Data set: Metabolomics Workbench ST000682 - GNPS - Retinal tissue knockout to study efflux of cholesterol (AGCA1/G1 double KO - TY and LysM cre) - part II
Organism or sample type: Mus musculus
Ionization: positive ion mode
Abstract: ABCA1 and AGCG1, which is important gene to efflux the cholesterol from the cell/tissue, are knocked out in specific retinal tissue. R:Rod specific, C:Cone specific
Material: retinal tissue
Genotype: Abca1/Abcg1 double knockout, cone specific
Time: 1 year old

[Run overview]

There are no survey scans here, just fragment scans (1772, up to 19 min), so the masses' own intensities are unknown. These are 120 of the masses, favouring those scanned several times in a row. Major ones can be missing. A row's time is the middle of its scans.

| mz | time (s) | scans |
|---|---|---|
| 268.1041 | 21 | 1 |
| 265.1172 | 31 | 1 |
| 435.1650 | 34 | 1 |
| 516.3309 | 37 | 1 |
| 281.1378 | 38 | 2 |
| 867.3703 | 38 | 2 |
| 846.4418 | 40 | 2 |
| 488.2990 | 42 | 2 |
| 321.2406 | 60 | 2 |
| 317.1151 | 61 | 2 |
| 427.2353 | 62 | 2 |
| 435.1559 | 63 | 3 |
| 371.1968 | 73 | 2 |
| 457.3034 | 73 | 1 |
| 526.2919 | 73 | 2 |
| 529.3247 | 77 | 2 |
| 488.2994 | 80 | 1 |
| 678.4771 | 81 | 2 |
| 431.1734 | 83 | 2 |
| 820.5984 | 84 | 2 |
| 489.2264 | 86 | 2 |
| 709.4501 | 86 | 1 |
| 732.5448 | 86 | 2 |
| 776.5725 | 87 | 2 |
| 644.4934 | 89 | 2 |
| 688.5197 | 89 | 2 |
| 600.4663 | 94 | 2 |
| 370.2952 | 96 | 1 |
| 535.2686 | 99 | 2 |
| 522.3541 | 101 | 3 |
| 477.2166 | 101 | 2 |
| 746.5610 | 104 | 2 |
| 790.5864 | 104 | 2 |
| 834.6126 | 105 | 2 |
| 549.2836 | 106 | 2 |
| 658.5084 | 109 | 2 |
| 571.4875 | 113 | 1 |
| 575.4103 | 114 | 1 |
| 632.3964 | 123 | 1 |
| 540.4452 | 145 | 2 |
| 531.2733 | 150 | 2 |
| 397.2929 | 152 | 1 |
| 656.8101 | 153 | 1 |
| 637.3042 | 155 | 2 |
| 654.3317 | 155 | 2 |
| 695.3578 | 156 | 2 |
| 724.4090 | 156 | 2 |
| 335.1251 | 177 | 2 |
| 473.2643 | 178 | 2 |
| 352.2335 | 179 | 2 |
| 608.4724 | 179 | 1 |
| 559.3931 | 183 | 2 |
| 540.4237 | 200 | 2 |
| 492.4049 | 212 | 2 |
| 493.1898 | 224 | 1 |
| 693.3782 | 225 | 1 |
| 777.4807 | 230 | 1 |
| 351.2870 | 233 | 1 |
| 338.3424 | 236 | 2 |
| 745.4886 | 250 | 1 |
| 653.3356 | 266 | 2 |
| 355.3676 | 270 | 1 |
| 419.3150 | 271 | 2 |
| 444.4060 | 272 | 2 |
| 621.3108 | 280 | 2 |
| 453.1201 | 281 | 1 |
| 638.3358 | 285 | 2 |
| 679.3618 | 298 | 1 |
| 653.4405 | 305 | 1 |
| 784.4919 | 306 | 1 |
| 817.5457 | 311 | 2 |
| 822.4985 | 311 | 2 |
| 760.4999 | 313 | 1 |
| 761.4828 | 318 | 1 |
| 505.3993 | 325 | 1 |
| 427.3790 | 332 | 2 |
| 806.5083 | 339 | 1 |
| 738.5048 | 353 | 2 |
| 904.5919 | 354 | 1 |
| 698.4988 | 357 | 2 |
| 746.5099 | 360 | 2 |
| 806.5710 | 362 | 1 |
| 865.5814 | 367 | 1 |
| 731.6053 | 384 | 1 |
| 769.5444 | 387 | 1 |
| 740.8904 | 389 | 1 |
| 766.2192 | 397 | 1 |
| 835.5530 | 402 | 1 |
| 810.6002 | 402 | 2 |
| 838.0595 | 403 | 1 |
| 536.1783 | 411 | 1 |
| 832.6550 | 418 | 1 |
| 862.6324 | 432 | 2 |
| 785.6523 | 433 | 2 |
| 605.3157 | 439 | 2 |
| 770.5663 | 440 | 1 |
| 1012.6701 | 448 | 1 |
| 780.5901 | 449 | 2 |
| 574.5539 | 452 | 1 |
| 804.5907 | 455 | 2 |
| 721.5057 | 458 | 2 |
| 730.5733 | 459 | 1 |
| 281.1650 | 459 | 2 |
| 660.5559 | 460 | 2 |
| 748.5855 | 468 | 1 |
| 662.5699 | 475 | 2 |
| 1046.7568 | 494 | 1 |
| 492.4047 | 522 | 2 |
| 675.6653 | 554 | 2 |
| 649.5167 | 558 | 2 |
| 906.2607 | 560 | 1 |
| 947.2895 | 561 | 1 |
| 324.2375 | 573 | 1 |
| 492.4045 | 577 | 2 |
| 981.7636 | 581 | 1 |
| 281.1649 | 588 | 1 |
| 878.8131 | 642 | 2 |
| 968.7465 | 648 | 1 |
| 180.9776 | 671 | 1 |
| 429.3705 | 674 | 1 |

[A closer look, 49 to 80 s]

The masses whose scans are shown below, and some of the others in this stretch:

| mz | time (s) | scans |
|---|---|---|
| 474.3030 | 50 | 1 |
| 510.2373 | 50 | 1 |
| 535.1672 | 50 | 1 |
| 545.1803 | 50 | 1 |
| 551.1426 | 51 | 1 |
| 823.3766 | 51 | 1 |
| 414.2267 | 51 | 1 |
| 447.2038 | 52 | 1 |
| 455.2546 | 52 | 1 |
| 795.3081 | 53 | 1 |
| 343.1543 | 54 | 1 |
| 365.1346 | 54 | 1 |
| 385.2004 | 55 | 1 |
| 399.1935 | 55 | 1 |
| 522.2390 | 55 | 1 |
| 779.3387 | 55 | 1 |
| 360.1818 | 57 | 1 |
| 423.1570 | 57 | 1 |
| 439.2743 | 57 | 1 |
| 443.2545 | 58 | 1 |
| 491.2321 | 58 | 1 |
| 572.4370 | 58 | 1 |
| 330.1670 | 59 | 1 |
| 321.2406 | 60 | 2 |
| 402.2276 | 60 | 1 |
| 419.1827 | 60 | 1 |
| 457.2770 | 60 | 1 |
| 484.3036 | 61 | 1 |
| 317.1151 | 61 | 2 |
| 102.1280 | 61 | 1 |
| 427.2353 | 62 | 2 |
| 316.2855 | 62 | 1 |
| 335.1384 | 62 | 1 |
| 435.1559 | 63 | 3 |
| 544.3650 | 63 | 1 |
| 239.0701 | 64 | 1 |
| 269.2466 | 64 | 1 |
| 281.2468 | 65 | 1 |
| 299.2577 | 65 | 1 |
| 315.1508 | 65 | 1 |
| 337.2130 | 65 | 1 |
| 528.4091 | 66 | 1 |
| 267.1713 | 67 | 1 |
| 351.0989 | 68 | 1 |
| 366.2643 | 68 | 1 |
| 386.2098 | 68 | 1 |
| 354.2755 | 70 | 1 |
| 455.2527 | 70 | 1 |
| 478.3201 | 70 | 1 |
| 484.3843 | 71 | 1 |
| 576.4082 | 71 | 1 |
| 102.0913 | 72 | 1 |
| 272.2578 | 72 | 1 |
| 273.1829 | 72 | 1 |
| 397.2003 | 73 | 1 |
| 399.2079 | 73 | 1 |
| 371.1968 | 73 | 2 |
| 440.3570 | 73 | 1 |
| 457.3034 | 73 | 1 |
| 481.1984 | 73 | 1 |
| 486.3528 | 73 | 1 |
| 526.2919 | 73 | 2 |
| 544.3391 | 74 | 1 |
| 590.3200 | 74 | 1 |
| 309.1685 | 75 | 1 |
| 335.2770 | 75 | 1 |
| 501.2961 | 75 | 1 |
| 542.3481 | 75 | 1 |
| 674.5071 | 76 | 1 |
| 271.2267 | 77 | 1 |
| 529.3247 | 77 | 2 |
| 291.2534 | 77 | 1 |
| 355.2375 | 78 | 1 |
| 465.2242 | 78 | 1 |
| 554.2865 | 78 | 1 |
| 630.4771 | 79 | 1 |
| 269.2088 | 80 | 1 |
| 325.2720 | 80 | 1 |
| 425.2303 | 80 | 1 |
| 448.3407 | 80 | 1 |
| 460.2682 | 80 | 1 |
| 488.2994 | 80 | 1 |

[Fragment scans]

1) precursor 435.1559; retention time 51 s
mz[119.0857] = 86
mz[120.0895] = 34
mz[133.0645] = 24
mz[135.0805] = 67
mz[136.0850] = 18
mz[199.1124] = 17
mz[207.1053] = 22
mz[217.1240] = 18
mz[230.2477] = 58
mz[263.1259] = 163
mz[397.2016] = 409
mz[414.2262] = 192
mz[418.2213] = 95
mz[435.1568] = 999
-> Best ion formula, uncertain: C24H28KO5+. This ion alone may not settle the call.

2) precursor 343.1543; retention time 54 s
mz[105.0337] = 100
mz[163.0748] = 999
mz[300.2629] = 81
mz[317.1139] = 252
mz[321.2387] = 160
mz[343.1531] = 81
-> Candidate ion formulas, none certain: C20H23O5+ 0.45. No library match.

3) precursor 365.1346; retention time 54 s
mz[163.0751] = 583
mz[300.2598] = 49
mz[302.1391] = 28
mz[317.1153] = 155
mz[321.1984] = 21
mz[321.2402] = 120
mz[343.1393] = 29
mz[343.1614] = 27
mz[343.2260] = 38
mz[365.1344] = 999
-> Candidate ion formulas, none certain: C17H21N2O7+ 0.28. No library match.

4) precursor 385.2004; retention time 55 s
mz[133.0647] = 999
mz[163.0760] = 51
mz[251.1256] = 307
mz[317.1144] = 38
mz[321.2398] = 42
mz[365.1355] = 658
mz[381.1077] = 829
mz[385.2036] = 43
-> Best ion formula, uncertain: C23H29O5+. Much of the strong signal is not assigned to this ion.

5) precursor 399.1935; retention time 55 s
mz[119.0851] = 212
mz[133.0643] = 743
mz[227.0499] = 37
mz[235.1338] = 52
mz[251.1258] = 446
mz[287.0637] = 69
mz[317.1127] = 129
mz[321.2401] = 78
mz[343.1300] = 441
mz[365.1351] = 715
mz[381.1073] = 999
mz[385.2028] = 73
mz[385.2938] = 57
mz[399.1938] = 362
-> Precursor loses C4H8 to 343.1300. By mass alone: 119.0851 C9H11+. Formula: undetermined. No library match.

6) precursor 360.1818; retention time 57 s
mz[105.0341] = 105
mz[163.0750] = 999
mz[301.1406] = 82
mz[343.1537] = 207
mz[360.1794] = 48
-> [M+NH4]+ of C20H22O5; a weak lead is Di(propylene glycol) dibenzoate, CC(COCC(C)OC(=O)c1ccccc1)OC(=O)c1ccccc1 or something close to it.
Fragment ions:
  360.1794 = C20H26NO5+ precursor
  343.1537 = C20H23O5+ (NH3 lost)
  163.0750 = C10H11O2+
  105.0341 = C7H5O+
Structure candidates for C20H22O5 [M+NH4]+, most likely first:
  Di(propylene glycol) dibenzoate, CC(COCC(C)OC(=O)c1ccccc1)OC(=O)c1ccccc1 (0.40)
  3-(3-benzoyloxypropoxy)propyl benzoate, O=C(OCCCOCCCOC(=O)c1ccccc1)c1ccccc1 (0.08)
  2-(2-benzoyloxypropoxy)propyl benzoate, CC(COC(=O)c1ccccc1)OCC(C)OC(=O)c1ccccc1 (0.04)
  2-(1-benzoyloxypropan-2-yloxy)propyl benzoate, CC(COC(=O)c1ccccc1)OC(C)COC(=O)c1ccccc1 (0.03)
  none of these (0.45)

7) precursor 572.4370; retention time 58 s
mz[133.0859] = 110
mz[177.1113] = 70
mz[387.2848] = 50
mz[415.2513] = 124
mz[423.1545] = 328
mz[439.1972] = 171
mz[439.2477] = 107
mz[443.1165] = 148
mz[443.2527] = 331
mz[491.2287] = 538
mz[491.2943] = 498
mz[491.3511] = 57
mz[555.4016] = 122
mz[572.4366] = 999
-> Best ion formula, uncertain: C28H62NO10+. This spectrum alone may not be enough to confirm it. Much of the strong signal is not assigned to this ion.

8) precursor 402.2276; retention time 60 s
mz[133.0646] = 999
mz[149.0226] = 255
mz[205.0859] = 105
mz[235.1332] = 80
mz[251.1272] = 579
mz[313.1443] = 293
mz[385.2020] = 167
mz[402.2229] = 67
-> Best ion formula, uncertain: C23H32NO5+.
Fragment ions:
  385.2020 = C23H29O5+ (NH3 lost)
  313.1443 = C19H21O4+ (C4H11NO lost)
  251.1272 = C14H19O4+
  235.1332 = C14H19O3+
  205.0859 = C12H13O3+
  149.0226 = C8H5O3+
  133.0646 = C9H9O+

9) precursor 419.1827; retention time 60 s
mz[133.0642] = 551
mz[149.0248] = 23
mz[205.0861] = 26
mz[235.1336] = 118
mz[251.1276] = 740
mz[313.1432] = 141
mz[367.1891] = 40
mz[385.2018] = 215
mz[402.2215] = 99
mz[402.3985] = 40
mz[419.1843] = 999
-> Best ion formula, uncertain: C24H28NaO5+. This ion alone may not settle the call.
Fragment ions:
  419.1843 = C24H28NaO5+ precursor
  313.1432 = C19H21O4+
  251.1276 = C14H19O4+
  235.1336 = C14H19O3+
  133.0642 = C9H9O+

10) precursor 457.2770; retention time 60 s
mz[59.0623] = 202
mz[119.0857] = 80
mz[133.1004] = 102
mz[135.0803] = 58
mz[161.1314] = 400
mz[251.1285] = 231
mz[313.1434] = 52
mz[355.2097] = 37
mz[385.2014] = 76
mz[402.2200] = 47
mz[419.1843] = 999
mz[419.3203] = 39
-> By mass alone: 133.1004 C10H13+, 119.0857 C9H11+. Formula: undetermined. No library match.

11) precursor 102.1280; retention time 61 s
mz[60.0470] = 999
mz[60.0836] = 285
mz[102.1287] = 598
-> Best ion formula, uncertain: C6H16N+. Much of the strong signal is not assigned to this ion.

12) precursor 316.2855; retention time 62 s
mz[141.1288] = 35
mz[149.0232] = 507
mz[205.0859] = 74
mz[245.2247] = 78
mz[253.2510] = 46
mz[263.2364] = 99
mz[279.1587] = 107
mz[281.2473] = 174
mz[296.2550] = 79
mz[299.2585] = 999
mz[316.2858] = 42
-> Ion C18H38NO3+, likely [M+NH4]+ of C18H34O3; structure open.
Fragment ions:
  316.2858 = C18H38NO3+ precursor
  299.2585 = C18H35O3+ (NH3 lost)
  281.2473 = C18H33O2+ (H2O + NH3 lost)
  263.2364 = C18H31O+ (2 H2O + NH3 lost)
Structure candidates for C18H34O3 [M+NH4]+, most likely first:
  10-Oxooctadecanoic acid, CCCCCCCCC(=O)CCCCCCCCC(=O)O (0.11)
  FA 18:1+1O, CCCCCCCCC1OC1CCCCCCCC(=O)O (0.11)
  9-Oxooctadecanoic acid, CCCCCCCCCC(=O)CCCCCCCC(=O)O (0.10)
  12-Oxooctadecanoic acid, CCCCCCC(=O)CCCCCCCCCCC(=O)O (0.04)
  11-Oxooctadecanoic acid, CCCCCCCC(=O)CCCCCCCCCC(=O)O (0.04)
  none of these (0.60)

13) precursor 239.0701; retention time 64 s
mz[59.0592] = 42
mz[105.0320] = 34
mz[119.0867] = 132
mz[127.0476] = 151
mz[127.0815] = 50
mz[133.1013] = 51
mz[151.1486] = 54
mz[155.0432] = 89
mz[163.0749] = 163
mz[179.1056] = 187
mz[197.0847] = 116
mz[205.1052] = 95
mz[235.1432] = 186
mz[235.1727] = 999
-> Best ion formula, uncertain: C15H11O3+. This spectrum alone may not be enough to confirm it. Much of the strong signal is not assigned to this ion.

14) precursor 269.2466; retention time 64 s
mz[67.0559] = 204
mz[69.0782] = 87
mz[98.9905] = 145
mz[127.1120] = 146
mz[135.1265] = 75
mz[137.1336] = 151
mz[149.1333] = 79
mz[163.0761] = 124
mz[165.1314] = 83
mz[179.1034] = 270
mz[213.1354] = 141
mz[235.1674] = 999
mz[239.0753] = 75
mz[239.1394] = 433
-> By mass alone: 127.1120 C8H15O+. Formula: undetermined. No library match.

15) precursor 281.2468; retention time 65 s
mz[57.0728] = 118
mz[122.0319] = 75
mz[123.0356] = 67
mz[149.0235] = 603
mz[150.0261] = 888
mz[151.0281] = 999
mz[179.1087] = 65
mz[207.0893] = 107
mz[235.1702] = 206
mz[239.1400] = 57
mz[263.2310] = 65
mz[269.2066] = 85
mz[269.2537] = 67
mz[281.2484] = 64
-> Best ion formula, uncertain: C18H33O2+. This spectrum alone may not be enough to confirm it. Much of the strong signal is not assigned to this ion.

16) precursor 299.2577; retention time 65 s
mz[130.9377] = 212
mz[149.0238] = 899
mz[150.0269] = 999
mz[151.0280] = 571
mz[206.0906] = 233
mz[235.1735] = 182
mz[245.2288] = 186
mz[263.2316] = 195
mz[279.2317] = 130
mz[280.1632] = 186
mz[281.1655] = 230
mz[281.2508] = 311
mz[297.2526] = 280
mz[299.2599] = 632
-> The ion is C18H35O3+. This ion alone may not settle the call. Much of the strong signal is not assigned to this ion.

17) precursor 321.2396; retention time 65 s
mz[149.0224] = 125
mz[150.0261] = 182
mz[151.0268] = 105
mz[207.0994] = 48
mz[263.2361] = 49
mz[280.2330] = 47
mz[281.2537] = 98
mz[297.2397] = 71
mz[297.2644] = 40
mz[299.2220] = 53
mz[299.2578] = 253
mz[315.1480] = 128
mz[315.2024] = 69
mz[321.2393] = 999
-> Comes out with scan 12, and together they fit one molecule, C18H34O3, as [M+NH4]+ there and [M+Na]+ here. So this ion is probably C18H34NaO3+.

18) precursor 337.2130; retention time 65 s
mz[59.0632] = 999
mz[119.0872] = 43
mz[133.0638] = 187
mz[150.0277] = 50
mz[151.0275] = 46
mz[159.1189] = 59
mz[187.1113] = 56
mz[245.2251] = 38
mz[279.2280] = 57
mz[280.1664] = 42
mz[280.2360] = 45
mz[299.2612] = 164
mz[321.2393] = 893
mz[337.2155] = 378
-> Best ion formula, uncertain: C18H34KO3+. This ion alone may not settle the call. Much of the strong signal is not assigned to this ion.

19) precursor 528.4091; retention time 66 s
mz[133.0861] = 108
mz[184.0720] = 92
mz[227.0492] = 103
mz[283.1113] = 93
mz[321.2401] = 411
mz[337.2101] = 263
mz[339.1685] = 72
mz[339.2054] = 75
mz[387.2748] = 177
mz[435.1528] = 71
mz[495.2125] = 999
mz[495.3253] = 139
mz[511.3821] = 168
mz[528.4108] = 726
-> Precursor loses NH3 to 511.3821. By mass alone: 133.0861 C6H13O3+. Formula: undetermined. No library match.

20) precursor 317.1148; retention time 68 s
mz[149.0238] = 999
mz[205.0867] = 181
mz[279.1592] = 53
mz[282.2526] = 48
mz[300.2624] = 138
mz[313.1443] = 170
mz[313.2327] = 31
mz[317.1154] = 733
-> Likely Dibutyl phthalate, CCCCOC(=O)c1ccccc1C(=O)OCCCC or a close isomer (C16H22O4, [M+K]+). A better scan would help confirm this.
Fragment ions:
  317.1154 = C16H22KO4+ precursor
  205.0867 = C12H13O3+
  149.0238 = C8H5O3+

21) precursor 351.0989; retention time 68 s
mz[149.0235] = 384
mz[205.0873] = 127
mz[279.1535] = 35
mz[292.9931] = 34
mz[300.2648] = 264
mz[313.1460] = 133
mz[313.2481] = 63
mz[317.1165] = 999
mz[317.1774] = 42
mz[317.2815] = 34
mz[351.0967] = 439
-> Best ion formula, uncertain: C19H20KO4+. This ion alone may not settle the call. Much of the strong signal is not assigned to this ion.

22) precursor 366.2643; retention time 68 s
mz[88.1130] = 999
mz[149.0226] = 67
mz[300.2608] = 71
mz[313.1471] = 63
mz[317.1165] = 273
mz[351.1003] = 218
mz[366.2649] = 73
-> Candidate ion formulas, none certain: C21H36NO4+ 0.67. If right, neutral C21H35NO4, [M+H]+. Assuming C21H36NO4+: peaks explained: 149.0226 C8H5O3+, 88.1130 C5H14N+. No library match.

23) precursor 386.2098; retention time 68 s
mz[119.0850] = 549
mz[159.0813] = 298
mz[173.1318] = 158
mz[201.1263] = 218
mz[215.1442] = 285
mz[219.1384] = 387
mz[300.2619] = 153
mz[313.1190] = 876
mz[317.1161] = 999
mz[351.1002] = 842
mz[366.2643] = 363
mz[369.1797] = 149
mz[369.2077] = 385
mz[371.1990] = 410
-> By mass alone: 173.1318 C13H17+, 119.0850 C9H11+. Formula: undetermined. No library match.

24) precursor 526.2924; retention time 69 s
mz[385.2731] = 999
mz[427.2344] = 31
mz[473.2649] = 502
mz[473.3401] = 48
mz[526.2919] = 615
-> Lipid: LPE 22:6 (C27H44NO7P, [M+H]+). Double-bond position and branching are not determined.
Fragment ions:
  526.2919 = C27H45NO7P+ precursor
  473.2649 = C24H42O7P+ (C3H3N lost)
  385.2731 = C25H37O3+

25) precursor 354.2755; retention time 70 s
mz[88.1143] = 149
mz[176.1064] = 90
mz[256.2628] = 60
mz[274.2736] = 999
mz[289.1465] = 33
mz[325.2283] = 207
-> Candidate ion formulas, none certain: C19H36N3O3+ 0.29. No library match.

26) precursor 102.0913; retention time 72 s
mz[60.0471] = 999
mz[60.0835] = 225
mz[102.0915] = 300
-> Best ion formula, uncertain: C5H12NO+. Much of the strong signal is not assigned to this ion.

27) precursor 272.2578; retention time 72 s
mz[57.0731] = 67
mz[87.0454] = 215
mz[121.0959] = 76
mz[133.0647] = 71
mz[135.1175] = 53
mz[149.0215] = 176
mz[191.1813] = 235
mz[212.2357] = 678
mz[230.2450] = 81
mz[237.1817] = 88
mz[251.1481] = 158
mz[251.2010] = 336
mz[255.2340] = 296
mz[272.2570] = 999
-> The ion is C16H34NO2+.

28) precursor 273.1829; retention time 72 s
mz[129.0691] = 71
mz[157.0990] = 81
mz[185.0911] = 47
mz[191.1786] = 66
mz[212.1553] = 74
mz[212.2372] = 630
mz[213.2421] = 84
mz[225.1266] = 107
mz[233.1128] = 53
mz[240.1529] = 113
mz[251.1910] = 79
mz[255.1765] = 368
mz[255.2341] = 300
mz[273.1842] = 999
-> By mass alone: 129.0691 C10H9+. Formula: undetermined. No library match.

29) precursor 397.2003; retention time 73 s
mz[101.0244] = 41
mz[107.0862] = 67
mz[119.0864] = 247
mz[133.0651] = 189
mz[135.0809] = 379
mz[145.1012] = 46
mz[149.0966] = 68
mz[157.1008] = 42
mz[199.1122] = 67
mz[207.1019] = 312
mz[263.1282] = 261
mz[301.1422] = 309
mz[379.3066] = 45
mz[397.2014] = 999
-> Best ion formula, uncertain: C24H29O5+.
Fragment ions:
  397.2014 = C24H29O5+ precursor
  301.1422 = C18H21O4+ (C6H8O lost)
  263.1282 = C15H19O4+
  207.1019 = C12H15O3+
  199.1122 = C14H15O+
  157.1008 = C12H13+
  149.0966 = C10H13O+
  145.1012 = C11H13+
  135.0809 = C9H11O+
  133.0651 = C9H9O+
  119.0864 = C9H11+
  107.0862 = C8H11+
Structure candidates for C24H30O6 [M+H-H2O]+, most likely first:
  Dimethyldibenzylidene sorbitol, Cc1ccc(C2OC3COC(c4ccc(C)c(C)c4)OC3C(C(O)CO)O2)cc1C (0.10)
  Cc1cc(C)cc(C2OC3COC(c4cc(C)cc(C)c4)OC3C(C(O)CO)O2)c1 (0.03)
  none of these (0.87)

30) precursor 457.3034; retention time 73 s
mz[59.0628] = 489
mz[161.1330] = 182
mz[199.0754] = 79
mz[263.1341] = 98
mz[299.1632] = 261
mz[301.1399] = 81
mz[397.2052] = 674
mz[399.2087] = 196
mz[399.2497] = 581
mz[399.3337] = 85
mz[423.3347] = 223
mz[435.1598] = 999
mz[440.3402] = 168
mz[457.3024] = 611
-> By mass alone: 161.1330 C12H17+. Formula: undetermined. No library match.

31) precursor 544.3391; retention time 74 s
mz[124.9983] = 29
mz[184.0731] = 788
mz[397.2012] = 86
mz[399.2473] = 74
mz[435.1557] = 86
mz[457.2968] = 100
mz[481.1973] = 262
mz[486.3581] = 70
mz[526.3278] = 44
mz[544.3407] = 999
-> Ion C28H51NO7P+, likely [M+H]+ of C28H50NO7P; structure open.
Fragment ions:
  544.3407 = C28H51NO7P+ precursor
  526.3278 = C28H49NO6P+ (H2O lost)
  397.2012 = C20H32NO5P+•
  184.0731 = C5H15NO4P+

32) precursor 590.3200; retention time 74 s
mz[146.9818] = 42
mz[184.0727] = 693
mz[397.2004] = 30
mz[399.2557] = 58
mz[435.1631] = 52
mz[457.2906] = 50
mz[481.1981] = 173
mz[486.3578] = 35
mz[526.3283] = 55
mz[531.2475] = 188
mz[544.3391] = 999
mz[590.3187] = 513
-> Best ion formula, uncertain: C30H50NNaO7P+.

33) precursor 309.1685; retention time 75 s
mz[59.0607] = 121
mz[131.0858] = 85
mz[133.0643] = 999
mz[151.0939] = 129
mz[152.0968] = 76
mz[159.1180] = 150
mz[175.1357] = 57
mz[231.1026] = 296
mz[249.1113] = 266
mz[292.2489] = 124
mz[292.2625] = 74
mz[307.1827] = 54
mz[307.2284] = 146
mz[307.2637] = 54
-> By mass alone: 131.0858 C10H11+, 59.0607 C2H7N2+. Formula: undetermined. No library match.

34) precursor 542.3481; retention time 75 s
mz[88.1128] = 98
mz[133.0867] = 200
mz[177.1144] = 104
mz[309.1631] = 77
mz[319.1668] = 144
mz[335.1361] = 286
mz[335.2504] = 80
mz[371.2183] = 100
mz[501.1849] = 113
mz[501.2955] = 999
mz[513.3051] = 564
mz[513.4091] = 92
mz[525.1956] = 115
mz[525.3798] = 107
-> By mass alone: 133.0867 C6H13O3+, 88.1128 C5H14N+. Commonly read as 133.0867 (polyethylene glycol unit), though other structures fit. Formula: undetermined. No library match.

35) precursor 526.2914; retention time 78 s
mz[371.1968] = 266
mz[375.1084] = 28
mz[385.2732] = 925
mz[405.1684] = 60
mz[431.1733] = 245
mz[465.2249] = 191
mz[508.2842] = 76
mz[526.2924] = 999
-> Fragments are those of a lysophosphatidylethanolamine. Mass fits LPE 22:6, C27H44NO7P, as [M+H]+.
Fragment ions:
  526.2924 = C27H45NO7P+ precursor
  508.2842 = C27H43NO6P+ (H2O lost)
  385.2732 = C25H37O3+
  371.1968 = C19H32O5P+

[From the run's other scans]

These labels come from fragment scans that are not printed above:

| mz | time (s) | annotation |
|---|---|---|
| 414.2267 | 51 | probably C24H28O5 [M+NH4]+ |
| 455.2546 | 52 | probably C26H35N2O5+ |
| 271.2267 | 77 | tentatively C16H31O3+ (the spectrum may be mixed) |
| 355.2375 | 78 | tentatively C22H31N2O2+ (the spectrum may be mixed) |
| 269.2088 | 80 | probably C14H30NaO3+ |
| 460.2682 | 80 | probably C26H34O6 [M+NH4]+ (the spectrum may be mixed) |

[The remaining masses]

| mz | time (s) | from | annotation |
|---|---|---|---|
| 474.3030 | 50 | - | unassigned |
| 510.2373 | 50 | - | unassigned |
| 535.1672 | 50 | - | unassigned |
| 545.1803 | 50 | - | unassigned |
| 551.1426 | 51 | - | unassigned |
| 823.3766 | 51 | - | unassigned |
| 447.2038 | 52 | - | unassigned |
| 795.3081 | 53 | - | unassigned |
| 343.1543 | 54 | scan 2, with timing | probably [M+H]+ of the molecule that gives 360.1818 (tentatively Di(propylene glycol) dibenzoate or an isomer), usually a lab contaminant |
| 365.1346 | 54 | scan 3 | unassigned |
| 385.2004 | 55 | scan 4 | tentatively C23H29O5+ (the spectrum may be mixed) |
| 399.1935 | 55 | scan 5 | unassigned |
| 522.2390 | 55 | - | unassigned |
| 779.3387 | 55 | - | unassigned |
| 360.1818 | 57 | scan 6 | tentatively Di(propylene glycol) dibenzoate or an isomer, C20H22O5 [M+NH4]+, usually a lab contaminant |
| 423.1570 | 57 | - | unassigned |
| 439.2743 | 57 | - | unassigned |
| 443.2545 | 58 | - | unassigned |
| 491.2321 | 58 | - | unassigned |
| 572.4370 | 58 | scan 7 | tentatively C28H62NO10+ (the spectrum may be mixed) |
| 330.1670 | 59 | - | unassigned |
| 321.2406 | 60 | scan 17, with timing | probably [M+Na]+ of the molecule that gives 316.2855 (C18H34O3) |
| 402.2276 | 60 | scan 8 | tentatively C23H32NO5+ |
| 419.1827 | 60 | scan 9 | tentatively C24H28NaO5+ |
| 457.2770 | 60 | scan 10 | unassigned |
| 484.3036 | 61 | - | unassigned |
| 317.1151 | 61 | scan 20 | likely Dibutyl phthalate or an isomer, C16H22O4 [M+K]+, usually a lab contaminant |
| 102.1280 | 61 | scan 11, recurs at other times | tentatively C6H16N+ (the spectrum may be mixed) (perhaps background, or a peak's tail) |
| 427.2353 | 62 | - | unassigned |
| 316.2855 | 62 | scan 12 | probably C18H34O3 [M+NH4]+ |
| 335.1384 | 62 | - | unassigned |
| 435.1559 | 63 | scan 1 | tentatively C24H28KO5+ |
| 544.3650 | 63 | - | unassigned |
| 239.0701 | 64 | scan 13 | tentatively C15H11O3+ (the spectrum may be mixed) |
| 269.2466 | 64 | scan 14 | unassigned |
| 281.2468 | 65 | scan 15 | tentatively C18H33O2+ (the spectrum may be mixed) |
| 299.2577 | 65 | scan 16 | probably C18H35O3+ (the spectrum may be mixed) |
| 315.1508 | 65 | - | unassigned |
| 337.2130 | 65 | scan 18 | tentatively C18H34KO3+ (the spectrum may be mixed) |
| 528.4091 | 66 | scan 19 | unassigned |
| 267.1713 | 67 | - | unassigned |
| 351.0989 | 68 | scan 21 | tentatively C19H20KO4+ (the spectrum may be mixed) |
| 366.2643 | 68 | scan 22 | unassigned |
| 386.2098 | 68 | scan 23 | unassigned |
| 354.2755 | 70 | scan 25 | unassigned |
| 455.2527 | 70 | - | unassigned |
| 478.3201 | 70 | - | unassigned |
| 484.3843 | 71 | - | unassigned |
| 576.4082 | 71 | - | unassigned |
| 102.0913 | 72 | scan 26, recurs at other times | tentatively C5H12NO+ (the spectrum may be mixed) (perhaps background, or a peak's tail) |
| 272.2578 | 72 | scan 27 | probably C16H34NO2+ |
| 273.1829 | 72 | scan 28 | unassigned |
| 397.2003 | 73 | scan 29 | tentatively C24H29O5+ |
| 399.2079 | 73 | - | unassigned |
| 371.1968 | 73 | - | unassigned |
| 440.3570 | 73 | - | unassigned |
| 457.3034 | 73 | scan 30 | unassigned |
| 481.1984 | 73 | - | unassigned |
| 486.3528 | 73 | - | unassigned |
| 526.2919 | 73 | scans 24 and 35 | LPE 22:6, C27H44NO7P [M+H]+ |
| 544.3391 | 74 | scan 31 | probably C28H50NO7P [M+H]+ |
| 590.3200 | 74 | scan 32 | tentatively C30H50NNaO7P+ |
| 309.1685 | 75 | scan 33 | unassigned |
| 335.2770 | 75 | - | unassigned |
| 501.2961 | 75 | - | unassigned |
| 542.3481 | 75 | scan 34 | unassigned |
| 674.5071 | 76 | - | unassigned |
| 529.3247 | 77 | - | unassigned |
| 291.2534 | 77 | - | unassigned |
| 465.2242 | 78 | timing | probably [M+Na]+ of the molecule that gives 460.2682 (C26H34O6) |
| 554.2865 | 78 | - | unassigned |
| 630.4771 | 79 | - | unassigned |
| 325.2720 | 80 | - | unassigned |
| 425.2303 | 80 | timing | probably [M+H-H2O]+ of the molecule that gives 460.2682 (C26H34O6) |
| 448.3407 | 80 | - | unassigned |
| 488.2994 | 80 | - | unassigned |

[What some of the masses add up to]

- At 57 s, 2 masses probably come from one molecule, tentatively Di(propylene glycol) dibenzoate or an isomer (C20H22O5), usually a lab contaminant: 360.1818 [M+NH4]+ and 343.1543 [M+H]+.
- At 62 s, 2 masses probably come from one molecule, C18H34O3: 316.2855 [M+NH4]+ and 321.2406 [M+Na]+.
- At 80 s, 3 masses probably come from one molecule, C26H34O6: 460.2682 [M+NH4]+, 465.2242 [M+Na]+ and 425.2303 [M+H-H2O]+.